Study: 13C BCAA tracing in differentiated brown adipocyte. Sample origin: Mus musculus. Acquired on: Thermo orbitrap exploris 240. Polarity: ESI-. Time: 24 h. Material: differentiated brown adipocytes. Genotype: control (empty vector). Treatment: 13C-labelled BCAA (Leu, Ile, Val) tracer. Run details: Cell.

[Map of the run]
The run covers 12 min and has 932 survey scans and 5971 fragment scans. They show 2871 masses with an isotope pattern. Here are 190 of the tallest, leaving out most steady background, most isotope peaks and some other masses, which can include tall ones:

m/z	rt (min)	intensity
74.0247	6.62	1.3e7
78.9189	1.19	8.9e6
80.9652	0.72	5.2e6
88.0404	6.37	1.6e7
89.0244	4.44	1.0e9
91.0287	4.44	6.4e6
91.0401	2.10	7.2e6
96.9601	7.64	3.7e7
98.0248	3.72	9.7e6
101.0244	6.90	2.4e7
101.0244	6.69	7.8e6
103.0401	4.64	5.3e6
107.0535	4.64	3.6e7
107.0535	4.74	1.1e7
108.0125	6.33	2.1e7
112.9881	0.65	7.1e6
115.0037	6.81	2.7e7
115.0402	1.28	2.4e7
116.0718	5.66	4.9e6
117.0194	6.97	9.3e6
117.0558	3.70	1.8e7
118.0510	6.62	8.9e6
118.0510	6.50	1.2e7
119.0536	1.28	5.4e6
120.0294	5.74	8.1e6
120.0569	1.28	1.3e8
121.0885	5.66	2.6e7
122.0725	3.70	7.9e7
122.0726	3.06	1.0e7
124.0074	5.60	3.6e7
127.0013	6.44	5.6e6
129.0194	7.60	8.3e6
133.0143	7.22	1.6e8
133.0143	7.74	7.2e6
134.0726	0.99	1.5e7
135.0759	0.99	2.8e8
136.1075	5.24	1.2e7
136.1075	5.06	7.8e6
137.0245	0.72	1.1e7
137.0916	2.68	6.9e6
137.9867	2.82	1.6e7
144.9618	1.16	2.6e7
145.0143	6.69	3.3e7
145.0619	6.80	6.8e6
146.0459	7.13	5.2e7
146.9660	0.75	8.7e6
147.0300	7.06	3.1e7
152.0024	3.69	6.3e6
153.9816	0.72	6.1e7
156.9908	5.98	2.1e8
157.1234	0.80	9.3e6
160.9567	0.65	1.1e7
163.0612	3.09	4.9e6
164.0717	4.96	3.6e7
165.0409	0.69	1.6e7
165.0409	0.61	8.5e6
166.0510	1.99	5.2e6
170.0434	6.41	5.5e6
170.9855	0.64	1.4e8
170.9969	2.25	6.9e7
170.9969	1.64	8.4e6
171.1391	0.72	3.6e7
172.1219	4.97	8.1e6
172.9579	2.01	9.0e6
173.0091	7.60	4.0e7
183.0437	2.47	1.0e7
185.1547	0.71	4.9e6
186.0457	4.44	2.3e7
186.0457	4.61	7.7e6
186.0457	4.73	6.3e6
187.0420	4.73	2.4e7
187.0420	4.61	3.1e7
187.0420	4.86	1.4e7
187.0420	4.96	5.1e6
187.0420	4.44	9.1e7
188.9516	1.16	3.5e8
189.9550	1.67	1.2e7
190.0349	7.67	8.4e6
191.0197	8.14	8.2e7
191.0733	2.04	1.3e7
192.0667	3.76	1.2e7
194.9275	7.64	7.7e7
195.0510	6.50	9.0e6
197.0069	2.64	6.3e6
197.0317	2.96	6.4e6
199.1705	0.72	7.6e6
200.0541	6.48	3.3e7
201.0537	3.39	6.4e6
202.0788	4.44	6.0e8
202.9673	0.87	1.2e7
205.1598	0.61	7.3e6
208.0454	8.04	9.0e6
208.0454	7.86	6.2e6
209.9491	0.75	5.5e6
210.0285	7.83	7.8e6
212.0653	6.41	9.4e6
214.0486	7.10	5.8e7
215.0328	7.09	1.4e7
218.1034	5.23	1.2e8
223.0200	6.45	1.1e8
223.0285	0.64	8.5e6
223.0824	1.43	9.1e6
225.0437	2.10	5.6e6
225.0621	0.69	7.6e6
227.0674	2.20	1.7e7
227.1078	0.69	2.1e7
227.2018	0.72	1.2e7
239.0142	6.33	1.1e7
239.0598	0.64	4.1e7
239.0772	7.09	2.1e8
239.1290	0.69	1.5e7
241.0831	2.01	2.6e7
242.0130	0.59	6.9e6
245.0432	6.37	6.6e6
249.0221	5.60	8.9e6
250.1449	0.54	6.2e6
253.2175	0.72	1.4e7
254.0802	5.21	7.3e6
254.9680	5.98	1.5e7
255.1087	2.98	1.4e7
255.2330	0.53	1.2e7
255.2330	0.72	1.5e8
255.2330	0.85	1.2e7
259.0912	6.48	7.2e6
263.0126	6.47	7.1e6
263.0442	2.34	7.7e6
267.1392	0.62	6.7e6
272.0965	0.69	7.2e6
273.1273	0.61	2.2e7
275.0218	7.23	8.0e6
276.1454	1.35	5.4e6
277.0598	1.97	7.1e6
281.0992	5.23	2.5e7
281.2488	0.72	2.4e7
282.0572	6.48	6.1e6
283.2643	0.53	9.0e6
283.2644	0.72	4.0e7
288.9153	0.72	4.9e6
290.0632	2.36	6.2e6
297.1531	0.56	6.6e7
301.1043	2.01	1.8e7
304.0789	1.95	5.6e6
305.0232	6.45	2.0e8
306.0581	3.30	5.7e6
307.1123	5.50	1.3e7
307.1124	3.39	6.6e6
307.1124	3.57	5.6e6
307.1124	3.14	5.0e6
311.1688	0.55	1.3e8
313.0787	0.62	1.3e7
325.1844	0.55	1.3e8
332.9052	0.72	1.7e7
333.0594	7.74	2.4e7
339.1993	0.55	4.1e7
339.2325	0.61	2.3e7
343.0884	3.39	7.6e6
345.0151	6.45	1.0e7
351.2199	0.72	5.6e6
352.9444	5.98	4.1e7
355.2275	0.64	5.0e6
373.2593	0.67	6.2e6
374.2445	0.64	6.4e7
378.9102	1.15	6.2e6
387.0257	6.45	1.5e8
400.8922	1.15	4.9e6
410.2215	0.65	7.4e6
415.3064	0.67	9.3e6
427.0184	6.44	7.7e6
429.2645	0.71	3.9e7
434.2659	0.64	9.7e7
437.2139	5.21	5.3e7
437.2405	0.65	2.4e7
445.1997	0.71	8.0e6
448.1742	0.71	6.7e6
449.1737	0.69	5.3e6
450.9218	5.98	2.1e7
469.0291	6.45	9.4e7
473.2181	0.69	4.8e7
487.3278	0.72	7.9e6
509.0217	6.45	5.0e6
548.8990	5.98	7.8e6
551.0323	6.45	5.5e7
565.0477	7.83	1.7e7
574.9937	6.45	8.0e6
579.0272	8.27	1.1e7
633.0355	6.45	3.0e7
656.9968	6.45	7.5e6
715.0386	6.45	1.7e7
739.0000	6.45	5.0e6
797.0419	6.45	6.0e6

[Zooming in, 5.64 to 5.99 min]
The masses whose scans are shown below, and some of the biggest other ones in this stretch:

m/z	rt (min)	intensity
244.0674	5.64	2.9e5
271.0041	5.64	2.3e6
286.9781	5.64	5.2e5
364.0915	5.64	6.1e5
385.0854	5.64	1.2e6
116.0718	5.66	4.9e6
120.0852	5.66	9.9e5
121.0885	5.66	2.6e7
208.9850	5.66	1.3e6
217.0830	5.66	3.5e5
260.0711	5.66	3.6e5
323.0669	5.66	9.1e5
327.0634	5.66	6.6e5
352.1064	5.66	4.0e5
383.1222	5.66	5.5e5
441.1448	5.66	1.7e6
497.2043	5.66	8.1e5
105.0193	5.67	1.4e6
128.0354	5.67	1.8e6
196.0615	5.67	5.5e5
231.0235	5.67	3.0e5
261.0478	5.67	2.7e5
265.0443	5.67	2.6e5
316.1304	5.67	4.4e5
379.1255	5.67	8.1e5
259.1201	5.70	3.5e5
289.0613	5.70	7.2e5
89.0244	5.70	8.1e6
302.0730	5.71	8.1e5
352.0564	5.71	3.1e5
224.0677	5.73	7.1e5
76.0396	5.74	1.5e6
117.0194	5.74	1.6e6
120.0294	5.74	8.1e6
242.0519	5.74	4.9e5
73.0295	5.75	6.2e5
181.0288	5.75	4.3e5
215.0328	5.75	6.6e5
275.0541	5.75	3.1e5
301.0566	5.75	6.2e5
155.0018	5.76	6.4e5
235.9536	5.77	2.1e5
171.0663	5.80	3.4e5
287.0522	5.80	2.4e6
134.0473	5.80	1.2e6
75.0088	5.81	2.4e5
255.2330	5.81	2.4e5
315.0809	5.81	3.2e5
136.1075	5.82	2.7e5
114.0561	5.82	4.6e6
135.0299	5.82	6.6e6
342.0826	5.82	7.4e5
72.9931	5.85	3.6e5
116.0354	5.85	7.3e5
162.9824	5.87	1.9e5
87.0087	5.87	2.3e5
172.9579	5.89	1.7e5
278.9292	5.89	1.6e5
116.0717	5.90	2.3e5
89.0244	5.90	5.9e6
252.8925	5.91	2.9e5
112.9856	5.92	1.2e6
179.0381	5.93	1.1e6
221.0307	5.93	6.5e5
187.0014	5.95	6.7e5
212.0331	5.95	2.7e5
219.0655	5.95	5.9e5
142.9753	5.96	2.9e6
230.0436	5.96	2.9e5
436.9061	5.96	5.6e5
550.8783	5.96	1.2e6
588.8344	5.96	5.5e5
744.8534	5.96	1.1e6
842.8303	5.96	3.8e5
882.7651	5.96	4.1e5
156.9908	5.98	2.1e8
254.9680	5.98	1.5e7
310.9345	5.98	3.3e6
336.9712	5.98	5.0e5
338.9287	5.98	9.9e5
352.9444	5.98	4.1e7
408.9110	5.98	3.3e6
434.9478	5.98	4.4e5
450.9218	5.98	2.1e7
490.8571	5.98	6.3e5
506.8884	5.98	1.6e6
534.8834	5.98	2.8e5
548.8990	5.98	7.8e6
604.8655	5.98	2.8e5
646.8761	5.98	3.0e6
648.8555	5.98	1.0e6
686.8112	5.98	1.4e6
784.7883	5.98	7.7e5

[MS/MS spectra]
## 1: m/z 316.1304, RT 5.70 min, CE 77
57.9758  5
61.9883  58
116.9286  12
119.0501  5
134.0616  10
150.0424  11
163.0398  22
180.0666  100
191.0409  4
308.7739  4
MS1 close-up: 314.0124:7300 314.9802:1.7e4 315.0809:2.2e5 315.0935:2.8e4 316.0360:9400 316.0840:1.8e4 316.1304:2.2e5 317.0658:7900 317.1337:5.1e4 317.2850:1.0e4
Formula candidates: C16H18N3O4-, score 0.89. Assuming C16H18N3O4-: peaks explained: 180.0666 C9H10NO3-, 163.0398 C9H7O3-, 134.0616 C8H8NO-, 119.0501 C8H7O-. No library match.

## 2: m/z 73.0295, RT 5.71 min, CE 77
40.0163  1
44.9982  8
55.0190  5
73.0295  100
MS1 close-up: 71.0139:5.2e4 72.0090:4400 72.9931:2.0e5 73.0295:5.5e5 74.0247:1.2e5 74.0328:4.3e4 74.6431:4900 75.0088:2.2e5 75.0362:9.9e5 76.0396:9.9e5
Likely formula C3H6O2 ([M-H]-, ion C3H5O2-). (p = 0.85).
Peak formulas, by exact mass: 73.0295 = precursor; 55.0190 = C3H3O- (H2O lost); 44.9982 = CHO2- (C2H4 lost)
Ranked candidates for C3H6O2 [M-H]-: propionate, CCC(=O)O, p=24%; Hydroxyacetone, CC(=O)CO, p=11%; Lactaldehyde, CC(O)C=O, p=7%; other, p=58%

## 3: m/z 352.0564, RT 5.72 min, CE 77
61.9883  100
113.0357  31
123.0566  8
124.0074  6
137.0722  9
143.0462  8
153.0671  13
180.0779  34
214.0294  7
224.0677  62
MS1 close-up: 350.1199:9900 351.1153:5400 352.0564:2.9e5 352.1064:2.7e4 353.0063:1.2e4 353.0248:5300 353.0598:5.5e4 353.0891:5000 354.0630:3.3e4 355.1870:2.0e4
Low-mass fragments fit 153.0671 C7H9N2O2-, 143.0462 C5H7N2O3-, 137.0722 C7H9N2O-, 123.0566 C6H7N2O-, 113.0357 C4H5N2O2-. Formula: undetermined. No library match.

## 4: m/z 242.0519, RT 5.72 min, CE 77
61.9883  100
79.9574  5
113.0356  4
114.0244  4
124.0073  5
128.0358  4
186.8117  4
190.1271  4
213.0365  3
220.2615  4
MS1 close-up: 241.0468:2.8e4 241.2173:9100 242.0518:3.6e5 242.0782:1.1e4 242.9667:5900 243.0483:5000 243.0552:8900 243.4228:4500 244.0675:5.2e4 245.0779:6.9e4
Tentative composition C6H12NO9-. This scan alone may not settle the call. (p = 0.80)

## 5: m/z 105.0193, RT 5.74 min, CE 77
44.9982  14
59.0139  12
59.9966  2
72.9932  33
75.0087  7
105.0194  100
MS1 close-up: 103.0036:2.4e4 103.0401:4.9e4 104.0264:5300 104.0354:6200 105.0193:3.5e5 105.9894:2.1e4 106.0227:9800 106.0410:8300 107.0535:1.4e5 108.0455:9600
Composition C3H5O4-; not identified further. (p = 1.00). Class: Organooxygen compounds.
Peak formulas, by exact mass: 105.0194 = precursor; 75.0087 = C2H3O3- (CH2O lost); 72.9932 = C2HO3- (CH4O lost); 59.0139 = C2H3O2- (CH2O2 lost); 44.9982 = CHO2- (C2H4O2 lost)

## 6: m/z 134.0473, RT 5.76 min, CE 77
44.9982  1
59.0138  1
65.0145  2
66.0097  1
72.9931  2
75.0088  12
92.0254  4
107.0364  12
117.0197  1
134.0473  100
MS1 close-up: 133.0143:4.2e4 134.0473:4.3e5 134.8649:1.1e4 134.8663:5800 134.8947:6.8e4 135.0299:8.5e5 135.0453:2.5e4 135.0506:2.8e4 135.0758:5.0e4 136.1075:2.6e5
Composition C5H4N5-; not identified further. (p = 1.00).
Peak formulas, by exact mass: 134.0473 = precursor; 107.0364 = C4H3N4- (HCN lost); 92.0254 = C4H2N3- (CH2N2 lost); 65.0145 = C3HN2- (C2H3N3 lost)

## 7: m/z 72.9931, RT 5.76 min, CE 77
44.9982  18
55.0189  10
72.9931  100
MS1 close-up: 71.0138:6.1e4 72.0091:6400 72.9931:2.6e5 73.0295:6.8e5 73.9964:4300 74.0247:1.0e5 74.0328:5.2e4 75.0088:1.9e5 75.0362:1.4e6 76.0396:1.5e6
Composition C2HO3-; not identified further. May be an in-source fragment. (p = 1.00) The spectrum may be mixed.
Peak formulas, by exact mass: 72.9931 = precursor; 44.9982 = CHO2- (CO lost)

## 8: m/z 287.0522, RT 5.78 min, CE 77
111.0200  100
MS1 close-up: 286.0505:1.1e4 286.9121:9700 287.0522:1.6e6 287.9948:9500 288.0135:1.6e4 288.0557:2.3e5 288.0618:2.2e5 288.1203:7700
Likely formula C10H12N2O8 ([M-H]-, ion C10H11N2O8-). This scan alone may not settle the call. (p = 0.75).
Peak formulas, by exact mass: 111.0200 = C4H3N2O2-
Ranked candidates for C9H10N2O6 [M+HCOO]-: uridine-5'-aldehyde, O=CC1OC(n2ccc(=O)[nH]c2=O)C(O)C1O, p=16%; other, p=84%

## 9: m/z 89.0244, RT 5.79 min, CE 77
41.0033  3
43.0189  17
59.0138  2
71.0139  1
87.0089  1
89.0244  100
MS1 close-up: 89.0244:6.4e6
Composition C3H5O3-; not identified further. (p = 1.00).
Peak formulas, by exact mass: 89.0244 = precursor; 71.0139 = C3H3O2- (H2O lost); 59.0138 = C2H3O2- (CH2O lost); 43.0189 = C2H3O- (CH2O2 lost); 41.0033 = C2HO- (CH4O2 lost)

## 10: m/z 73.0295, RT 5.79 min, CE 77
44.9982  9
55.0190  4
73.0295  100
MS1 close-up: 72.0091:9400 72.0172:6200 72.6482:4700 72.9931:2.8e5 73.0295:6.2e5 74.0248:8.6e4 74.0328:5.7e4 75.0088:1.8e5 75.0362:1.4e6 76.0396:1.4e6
Tentatively propionate, CCC(=O)O or a related isomer (C3H6O2, [M-H]-). (p = 0.51).
Peak formulas, by exact mass: 73.0295 = precursor; 55.0190 = C3H3O- (H2O lost); 44.9982 = CHO2- (C2H4 lost)
Ranked candidates for C3H6O2 [M-H]-: propionate, CCC(=O)O, p=31%; Hydroxyacetone, CC(=O)CO, p=8%; other, p=61%

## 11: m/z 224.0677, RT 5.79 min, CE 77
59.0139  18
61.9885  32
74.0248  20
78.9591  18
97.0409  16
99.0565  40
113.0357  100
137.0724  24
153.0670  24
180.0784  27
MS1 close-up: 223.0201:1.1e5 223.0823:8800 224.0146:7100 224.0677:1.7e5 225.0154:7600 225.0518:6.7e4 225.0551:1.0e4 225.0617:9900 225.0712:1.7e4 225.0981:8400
Composition C9H10N3O4-; not identified further. (p = 1.00). Class: Carboxylic acids and derivatives.
Peak formulas, by exact mass: 180.0784 = C8H10N3O2- (CO2 lost); 153.0670 = C7H9N2O2- (C2HNO2 lost); 137.0724 = C7H9N2O- (C2HNO3 lost); 113.0357 = C4H5N2O2-; 99.0565 = C4H7N2O-; 97.0409 = C4H5N2O-; 74.0248 = C2H4NO2-; 59.0139 = C2H3O2-

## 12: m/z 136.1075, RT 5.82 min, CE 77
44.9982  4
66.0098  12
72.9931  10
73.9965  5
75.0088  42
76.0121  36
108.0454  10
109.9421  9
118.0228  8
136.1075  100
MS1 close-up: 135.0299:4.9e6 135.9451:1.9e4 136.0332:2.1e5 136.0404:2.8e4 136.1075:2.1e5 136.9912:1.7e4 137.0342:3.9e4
Formula: undetermined. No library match. The spectrum may be mixed.

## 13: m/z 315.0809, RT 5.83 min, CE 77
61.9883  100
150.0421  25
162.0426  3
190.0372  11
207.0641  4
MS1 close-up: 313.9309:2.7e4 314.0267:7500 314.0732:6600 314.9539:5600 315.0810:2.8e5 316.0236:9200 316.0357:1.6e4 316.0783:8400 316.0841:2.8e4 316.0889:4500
Tentative composition C16H15N2O3S-. This ion alone may not settle the call. (p = 0.77)

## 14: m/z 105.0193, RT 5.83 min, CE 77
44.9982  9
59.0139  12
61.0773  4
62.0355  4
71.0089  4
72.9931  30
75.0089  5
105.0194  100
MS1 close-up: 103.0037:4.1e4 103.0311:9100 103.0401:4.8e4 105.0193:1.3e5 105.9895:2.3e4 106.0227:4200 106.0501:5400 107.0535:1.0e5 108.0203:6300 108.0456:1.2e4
Composition C3H5O4-; not identified further. (p = 1.00). Class: Organooxygen compounds.
Peak formulas, by exact mass: 105.0194 = precursor; 75.0089 = C2H3O3- (CH2O lost); 72.9931 = C2HO3- (CH4O lost); 59.0139 = C2H3O2- (CH2O2 lost); 44.9982 = CHO2- (C2H4O2 lost)

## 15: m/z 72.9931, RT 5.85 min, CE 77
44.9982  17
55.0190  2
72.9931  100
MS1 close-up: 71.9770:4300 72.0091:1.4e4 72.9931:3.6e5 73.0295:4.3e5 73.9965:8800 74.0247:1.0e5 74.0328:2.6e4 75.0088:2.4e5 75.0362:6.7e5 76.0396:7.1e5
Composition C2HO3-; not identified further. (p = 1.00) Class: Carboxylic acids and derivatives. May be an in-source fragment. The spectrum may be mixed.
Peak formulas, by exact mass: 72.9931 = precursor; 44.9982 = CHO2- (CO lost)

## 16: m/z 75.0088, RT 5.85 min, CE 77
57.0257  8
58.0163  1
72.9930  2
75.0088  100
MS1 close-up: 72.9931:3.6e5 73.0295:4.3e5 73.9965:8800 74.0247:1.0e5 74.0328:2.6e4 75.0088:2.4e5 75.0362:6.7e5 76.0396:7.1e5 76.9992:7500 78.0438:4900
Likely formula C2H4O3 ([M-H]-, ion C2H3O3-). The spectrum may be mixed.

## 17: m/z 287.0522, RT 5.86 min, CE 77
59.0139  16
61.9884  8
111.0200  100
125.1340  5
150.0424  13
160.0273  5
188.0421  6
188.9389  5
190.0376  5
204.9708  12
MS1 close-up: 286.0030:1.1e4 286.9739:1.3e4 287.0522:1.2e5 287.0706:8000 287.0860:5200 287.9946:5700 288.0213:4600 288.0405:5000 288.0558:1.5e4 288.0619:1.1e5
Composition C10H11N2O8-; not identified further. (p = 0.98).
Peak formulas, by exact mass: 111.0200 = C4H3N2O2-; 59.0139 = C2H3O2-

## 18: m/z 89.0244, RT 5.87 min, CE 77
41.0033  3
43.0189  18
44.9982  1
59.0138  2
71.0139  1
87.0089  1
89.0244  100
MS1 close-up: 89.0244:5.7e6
Composition C3H5O3-; not identified further. (p = 1.00).
Peak formulas, by exact mass: 89.0244 = precursor; 71.0139 = C3H3O2- (H2O lost); 59.0138 = C2H3O2- (CH2O lost); 43.0189 = C2H3O- (CH2O2 lost); 41.0033 = C2HO- (CH4O2 lost)

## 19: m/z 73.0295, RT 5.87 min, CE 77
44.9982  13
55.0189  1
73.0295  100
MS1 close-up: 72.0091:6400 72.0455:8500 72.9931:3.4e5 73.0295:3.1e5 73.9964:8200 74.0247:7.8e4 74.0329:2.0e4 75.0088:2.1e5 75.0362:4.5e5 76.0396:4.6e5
Composition C3H5O2-; not identified further. (p = 1.00) The spectrum may be mixed.
Peak formulas, by exact mass: 73.0295 = precursor; 55.0189 = C3H3O- (H2O lost); 44.9982 = CHO2- (C2H4 lost)

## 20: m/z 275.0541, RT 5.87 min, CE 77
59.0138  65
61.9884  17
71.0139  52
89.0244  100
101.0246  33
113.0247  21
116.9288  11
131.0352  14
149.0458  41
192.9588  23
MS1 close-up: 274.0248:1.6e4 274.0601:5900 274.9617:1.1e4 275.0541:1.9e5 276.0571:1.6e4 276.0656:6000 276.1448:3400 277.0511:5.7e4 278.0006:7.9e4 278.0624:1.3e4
Tentative composition C8H16ClO8-. (p = 0.52).
Peak formulas, by exact mass: 149.0458 = C5H9O5-; 131.0352 = C5H7O4-; 113.0247 = C5H5O3-; 101.0246 = C4H5O3-; 89.0244 = C3H5O3-; 71.0139 = C3H3O2-; 59.0138 = C2H3O2-

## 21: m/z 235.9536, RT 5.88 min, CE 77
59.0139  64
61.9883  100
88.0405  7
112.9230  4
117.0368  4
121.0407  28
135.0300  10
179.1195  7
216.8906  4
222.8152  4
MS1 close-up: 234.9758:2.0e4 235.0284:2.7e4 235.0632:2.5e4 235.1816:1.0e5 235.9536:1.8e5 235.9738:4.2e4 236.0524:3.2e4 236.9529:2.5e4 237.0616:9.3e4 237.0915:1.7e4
Formula: undetermined. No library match.

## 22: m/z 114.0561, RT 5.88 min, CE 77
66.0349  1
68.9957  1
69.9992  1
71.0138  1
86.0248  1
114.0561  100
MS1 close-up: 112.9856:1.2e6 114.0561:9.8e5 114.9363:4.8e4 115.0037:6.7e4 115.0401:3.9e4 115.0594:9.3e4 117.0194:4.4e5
Likely formula C5H9NO2 ([M-H]-, ion C5H8NO2-). (p = 0.88).
Peak formulas, by exact mass: 114.0561 = precursor; 86.0248 = C3H4NO2- (C2H4 lost); 71.0138 = C3H3O2- (C2H5N lost); 66.0349 = C4H4N- (CH4O2 lost)

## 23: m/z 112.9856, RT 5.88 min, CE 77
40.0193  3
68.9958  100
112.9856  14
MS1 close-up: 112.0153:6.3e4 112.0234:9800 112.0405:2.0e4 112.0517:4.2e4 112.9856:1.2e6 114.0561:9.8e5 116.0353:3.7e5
[M-H]- of C2HF3O2, probably Trifluoroacetic acid, O=C(O)C(F)(F)F. (p = 0.82). Class: Carboxylic acids and derivatives.
Peak formulas, by exact mass: 112.9856 = precursor; 68.9958 = CF3- (CO2 lost)
Ranked candidates for C2HF3O2 [M-H]-: Trifluoroacetic acid, O=C(O)C(F)(F)F, p=82%; other, p=18%

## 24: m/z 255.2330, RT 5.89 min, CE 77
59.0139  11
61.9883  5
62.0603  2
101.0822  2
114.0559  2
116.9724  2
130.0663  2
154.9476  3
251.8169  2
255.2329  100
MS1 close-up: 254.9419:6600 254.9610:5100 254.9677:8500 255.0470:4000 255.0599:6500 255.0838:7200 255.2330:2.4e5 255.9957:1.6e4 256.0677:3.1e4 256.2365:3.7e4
Composition C16H31O2-; not identified further.

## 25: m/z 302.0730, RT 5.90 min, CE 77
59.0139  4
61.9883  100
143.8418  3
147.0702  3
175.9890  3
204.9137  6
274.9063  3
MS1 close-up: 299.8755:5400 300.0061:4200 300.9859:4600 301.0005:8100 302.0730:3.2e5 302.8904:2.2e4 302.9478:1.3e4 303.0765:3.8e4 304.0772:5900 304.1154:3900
Tentative composition C8H16NO11-. This ion alone may not settle the call. (p = 0.74)

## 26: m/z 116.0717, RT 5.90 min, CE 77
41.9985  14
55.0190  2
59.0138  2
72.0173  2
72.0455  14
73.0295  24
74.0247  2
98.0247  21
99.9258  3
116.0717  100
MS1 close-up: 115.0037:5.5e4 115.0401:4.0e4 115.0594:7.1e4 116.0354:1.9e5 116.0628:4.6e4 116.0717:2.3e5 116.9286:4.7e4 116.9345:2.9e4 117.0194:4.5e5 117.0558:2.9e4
Low-mass fragments fit 74.0247 C2H4NO2-, 73.0295 C3H5O2-, 72.0455 C3H6NO-, 59.0138 C2H3O2-, 55.0190 C3H3O-. Formula: undetermined. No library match. The spectrum may be mixed.

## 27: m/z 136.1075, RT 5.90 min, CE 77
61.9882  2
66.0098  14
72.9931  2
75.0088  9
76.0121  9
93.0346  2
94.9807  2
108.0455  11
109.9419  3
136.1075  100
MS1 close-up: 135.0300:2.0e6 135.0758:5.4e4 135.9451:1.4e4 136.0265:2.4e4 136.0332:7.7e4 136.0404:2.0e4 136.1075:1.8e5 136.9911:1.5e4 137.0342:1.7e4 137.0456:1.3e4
Formula: undetermined. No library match.

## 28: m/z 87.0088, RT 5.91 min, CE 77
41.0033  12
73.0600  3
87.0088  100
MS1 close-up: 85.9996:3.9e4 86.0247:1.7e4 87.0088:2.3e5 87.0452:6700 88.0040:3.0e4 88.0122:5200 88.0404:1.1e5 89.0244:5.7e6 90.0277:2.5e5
Composition C3H3O3-; not identified further. This scan alone may not settle the call. (p = 0.98).
Peak formulas, by exact mass: 87.0088 = precursor; 41.0033 = C2HO- (CH2O2 lost)

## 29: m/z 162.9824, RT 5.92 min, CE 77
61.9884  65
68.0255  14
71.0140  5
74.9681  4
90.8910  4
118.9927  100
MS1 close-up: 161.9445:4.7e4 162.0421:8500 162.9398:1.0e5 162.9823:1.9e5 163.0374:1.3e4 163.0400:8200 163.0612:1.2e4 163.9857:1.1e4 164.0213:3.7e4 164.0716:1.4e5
Tentative composition C3F5O2-. (p = 0.87).
Peak formulas, by exact mass: 118.9927 = C2F5- (CO2 lost)

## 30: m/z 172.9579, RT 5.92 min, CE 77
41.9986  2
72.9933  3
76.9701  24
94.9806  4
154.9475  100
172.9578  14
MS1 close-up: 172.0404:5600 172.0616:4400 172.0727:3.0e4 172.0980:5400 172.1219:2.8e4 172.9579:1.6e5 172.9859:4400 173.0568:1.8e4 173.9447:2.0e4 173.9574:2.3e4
Reads as inorganic or metal-containing ion. (p = 0.80)

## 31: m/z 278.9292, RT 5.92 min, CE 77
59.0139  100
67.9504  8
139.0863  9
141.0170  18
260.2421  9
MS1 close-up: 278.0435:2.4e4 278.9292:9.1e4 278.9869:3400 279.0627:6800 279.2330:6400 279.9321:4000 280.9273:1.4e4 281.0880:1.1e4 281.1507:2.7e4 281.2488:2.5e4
Likely salt cluster ion: C4H6O8ClNaK-. (p = 0.96)

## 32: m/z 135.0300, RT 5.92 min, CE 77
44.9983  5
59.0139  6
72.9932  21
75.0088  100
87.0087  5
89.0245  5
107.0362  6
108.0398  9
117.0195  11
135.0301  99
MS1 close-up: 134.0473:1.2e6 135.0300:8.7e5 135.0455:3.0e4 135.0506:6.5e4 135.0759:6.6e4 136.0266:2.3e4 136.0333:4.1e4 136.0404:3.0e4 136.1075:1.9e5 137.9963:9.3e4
Putatively Threonic acid (C4H8O5, [M-H]-): OC(C(=O)O)C(O)CO. Compound class: Organooxygen compounds.
Peak formulas, by exact mass: 135.0301 = precursor; 117.0195 = C4H5O4- (H2O lost); 89.0245 = C3H5O3- (CH2O2 lost); 87.0087 = C3H3O3- (CH4O2 lost); 75.0088 = C2H3O3- (C2H4O2 lost); 72.9932 = C2HO3- (C2H6O2 lost); 59.0139 = C2H3O2- acetate or sugar cross-ring ion; 44.9983 = CHO2- (C3H6O3 lost)

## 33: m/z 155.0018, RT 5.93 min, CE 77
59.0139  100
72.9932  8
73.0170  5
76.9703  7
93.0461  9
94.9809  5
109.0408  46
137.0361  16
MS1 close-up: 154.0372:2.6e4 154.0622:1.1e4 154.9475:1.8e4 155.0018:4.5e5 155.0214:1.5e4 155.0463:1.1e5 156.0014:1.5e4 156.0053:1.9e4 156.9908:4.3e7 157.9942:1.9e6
Tentative composition C3H7O5S-. This scan alone may not settle the call. (p = 0.70).
Peak formulas, by exact mass: 94.9809 = CH3O3S- (C2H4O2 lost); 76.9703 = CHO2S- (C2H6O3 lost); 72.9932 = C2HO3-; 59.0139 = C2H3O2- (CH4O3S lost)

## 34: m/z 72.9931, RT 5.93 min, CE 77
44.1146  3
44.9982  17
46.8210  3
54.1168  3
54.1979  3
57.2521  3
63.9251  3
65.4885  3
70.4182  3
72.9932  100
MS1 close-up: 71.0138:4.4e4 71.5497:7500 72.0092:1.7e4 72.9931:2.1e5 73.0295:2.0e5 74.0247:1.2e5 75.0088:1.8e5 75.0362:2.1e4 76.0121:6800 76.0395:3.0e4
Composition C2HO3-; not identified further.

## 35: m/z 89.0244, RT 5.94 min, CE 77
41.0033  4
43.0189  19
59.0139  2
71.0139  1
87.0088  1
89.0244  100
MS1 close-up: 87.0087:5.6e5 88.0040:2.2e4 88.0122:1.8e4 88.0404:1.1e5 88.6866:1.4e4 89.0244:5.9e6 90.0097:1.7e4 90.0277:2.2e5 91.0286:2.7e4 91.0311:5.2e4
Composition C3H5O3-; not identified further. (p = 1.00).
Peak formulas, by exact mass: 89.0244 = precursor; 71.0139 = C3H3O2- (H2O lost); 59.0139 = C2H3O2- (CH2O lost); 43.0189 = C2H3O- (CH2O2 lost); 41.0033 = C2HO- (CH4O2 lost)

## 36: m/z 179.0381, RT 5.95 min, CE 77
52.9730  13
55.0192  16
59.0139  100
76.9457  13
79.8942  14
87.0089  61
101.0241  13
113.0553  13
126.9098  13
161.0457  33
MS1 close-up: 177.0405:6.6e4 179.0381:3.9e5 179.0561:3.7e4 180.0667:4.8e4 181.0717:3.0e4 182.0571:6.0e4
Tentative composition C6H11O4S-. (p = 0.52).
Peak formulas, by exact mass: 101.0241 = C4H5O3- (C2H6OS lost); 87.0089 = C3H3O3- (C3H8OS lost); 59.0139 = C2H3O2-; 55.0192 = C3H3O-

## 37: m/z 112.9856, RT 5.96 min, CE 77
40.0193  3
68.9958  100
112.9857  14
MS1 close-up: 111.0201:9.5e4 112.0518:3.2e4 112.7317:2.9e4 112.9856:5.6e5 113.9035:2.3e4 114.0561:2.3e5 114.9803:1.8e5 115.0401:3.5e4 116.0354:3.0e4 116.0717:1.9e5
[M-H]- of C2HF3O2, probably Trifluoroacetic acid, O=C(O)C(F)(F)F. (p = 0.82). Class: Carboxylic acids and derivatives.
Peak formulas, by exact mass: 112.9857 = precursor; 68.9958 = CF3- (CO2 lost)
Ranked candidates for C2HF3O2 [M-H]-: Trifluoroacetic acid, O=C(O)C(F)(F)F, p=82%; other, p=18%

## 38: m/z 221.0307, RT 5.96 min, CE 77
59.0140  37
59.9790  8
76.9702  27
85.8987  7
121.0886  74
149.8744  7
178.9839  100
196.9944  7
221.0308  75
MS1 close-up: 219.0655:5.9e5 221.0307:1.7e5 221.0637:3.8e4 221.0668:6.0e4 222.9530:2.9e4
Reads as inorganic or metal-containing ion. This scan alone may not settle the call. (p = 0.78)

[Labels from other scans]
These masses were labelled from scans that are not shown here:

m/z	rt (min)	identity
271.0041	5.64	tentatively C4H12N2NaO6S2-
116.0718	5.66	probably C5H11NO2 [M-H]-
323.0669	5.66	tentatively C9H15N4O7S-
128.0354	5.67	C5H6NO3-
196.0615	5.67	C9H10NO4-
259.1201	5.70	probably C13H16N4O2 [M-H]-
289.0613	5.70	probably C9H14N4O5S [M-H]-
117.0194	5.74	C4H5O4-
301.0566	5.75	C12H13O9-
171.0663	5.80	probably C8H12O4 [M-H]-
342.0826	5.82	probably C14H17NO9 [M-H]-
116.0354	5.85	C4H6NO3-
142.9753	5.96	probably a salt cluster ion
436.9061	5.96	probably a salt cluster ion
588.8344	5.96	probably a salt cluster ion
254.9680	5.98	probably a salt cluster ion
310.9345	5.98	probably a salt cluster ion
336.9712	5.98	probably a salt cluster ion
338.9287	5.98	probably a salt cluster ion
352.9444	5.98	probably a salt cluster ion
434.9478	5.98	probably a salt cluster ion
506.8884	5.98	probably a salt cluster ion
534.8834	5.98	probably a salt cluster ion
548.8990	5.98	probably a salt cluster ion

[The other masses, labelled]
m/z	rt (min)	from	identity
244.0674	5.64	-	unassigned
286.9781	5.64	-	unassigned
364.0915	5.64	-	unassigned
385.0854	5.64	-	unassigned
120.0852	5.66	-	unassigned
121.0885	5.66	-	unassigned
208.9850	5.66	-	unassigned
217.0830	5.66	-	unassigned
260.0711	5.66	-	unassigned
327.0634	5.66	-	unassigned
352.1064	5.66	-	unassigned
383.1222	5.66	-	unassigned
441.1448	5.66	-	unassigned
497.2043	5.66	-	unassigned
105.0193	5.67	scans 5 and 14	C3H5O4-
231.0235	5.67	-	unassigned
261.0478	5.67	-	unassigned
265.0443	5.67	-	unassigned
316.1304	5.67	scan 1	unassigned
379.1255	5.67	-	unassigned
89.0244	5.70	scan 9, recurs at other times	C3H5O3- (perhaps background, or a peak's tail)
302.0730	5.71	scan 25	tentatively C8H16NO11-
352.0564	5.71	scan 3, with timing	probably [M+NO3]- of the molecule that gives 289.0613 (C9H14N4O5S)
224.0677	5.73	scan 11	C9H10N3O4-
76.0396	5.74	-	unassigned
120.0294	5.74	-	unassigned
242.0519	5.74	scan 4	tentatively C6H12NO9-
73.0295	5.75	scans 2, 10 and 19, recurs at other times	tentatively propionate or an isomer, C3H6O2 [M-H]- (perhaps background, or a peak's tail)
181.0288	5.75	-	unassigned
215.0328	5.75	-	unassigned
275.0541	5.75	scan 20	tentatively C8H16ClO8-
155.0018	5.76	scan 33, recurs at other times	tentatively C3H7O5S- (perhaps background, or a peak's tail)
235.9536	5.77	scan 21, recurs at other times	unassigned (perhaps background, or a peak's tail)
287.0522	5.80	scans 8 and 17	probably C10H12N2O8 [M-H]-
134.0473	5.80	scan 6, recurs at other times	C5H4N5- (perhaps background, or a peak's tail)
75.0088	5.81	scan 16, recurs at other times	probably C2H4O3 [M-H]- (the spectrum may be mixed) (perhaps background, or a peak's tail)
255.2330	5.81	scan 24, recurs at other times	probably C16H31O2- (perhaps background, or a peak's tail)
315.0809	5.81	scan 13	tentatively C16H15N2O3S-
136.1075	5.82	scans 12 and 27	unassigned
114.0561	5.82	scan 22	probably C5H9NO2 [M-H]-
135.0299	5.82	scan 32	putatively Threonic acid, C4H8O5 [M-H]-
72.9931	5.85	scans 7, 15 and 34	C2HO3- (the spectrum may be mixed)
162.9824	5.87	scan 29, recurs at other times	tentatively C3F5O2- (perhaps background, or a peak's tail)
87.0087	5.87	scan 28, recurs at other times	probably C3H3O3- (perhaps background, or a peak's tail)
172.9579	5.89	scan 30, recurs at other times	probably an inorganic or metal-containing ion (perhaps background, or a peak's tail)
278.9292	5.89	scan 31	probably a salt cluster ion
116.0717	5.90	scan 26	unassigned
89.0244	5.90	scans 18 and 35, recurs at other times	C3H5O3- (perhaps background, or a peak's tail)
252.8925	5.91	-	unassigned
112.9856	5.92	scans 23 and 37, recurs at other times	likely Trifluoroacetic acid, C2HF3O2 [M-H]-, usually a lab contaminant (perhaps background, or a peak's tail)
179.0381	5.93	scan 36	tentatively C6H11O4S-
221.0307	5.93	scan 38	probably an inorganic or metal-containing ion
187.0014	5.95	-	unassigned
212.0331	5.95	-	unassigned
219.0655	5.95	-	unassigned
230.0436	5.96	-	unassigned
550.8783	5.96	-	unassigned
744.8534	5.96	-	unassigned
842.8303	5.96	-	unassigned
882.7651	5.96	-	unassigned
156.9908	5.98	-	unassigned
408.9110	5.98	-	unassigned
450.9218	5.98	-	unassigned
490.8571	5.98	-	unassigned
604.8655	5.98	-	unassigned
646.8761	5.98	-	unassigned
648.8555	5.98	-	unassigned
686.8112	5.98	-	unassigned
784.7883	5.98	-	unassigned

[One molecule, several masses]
- At 5.70 min, 2 masses probably come from one molecule, C9H14N4O5S: 289.0613 [M-H]- and 352.0564 [M+NO3]-.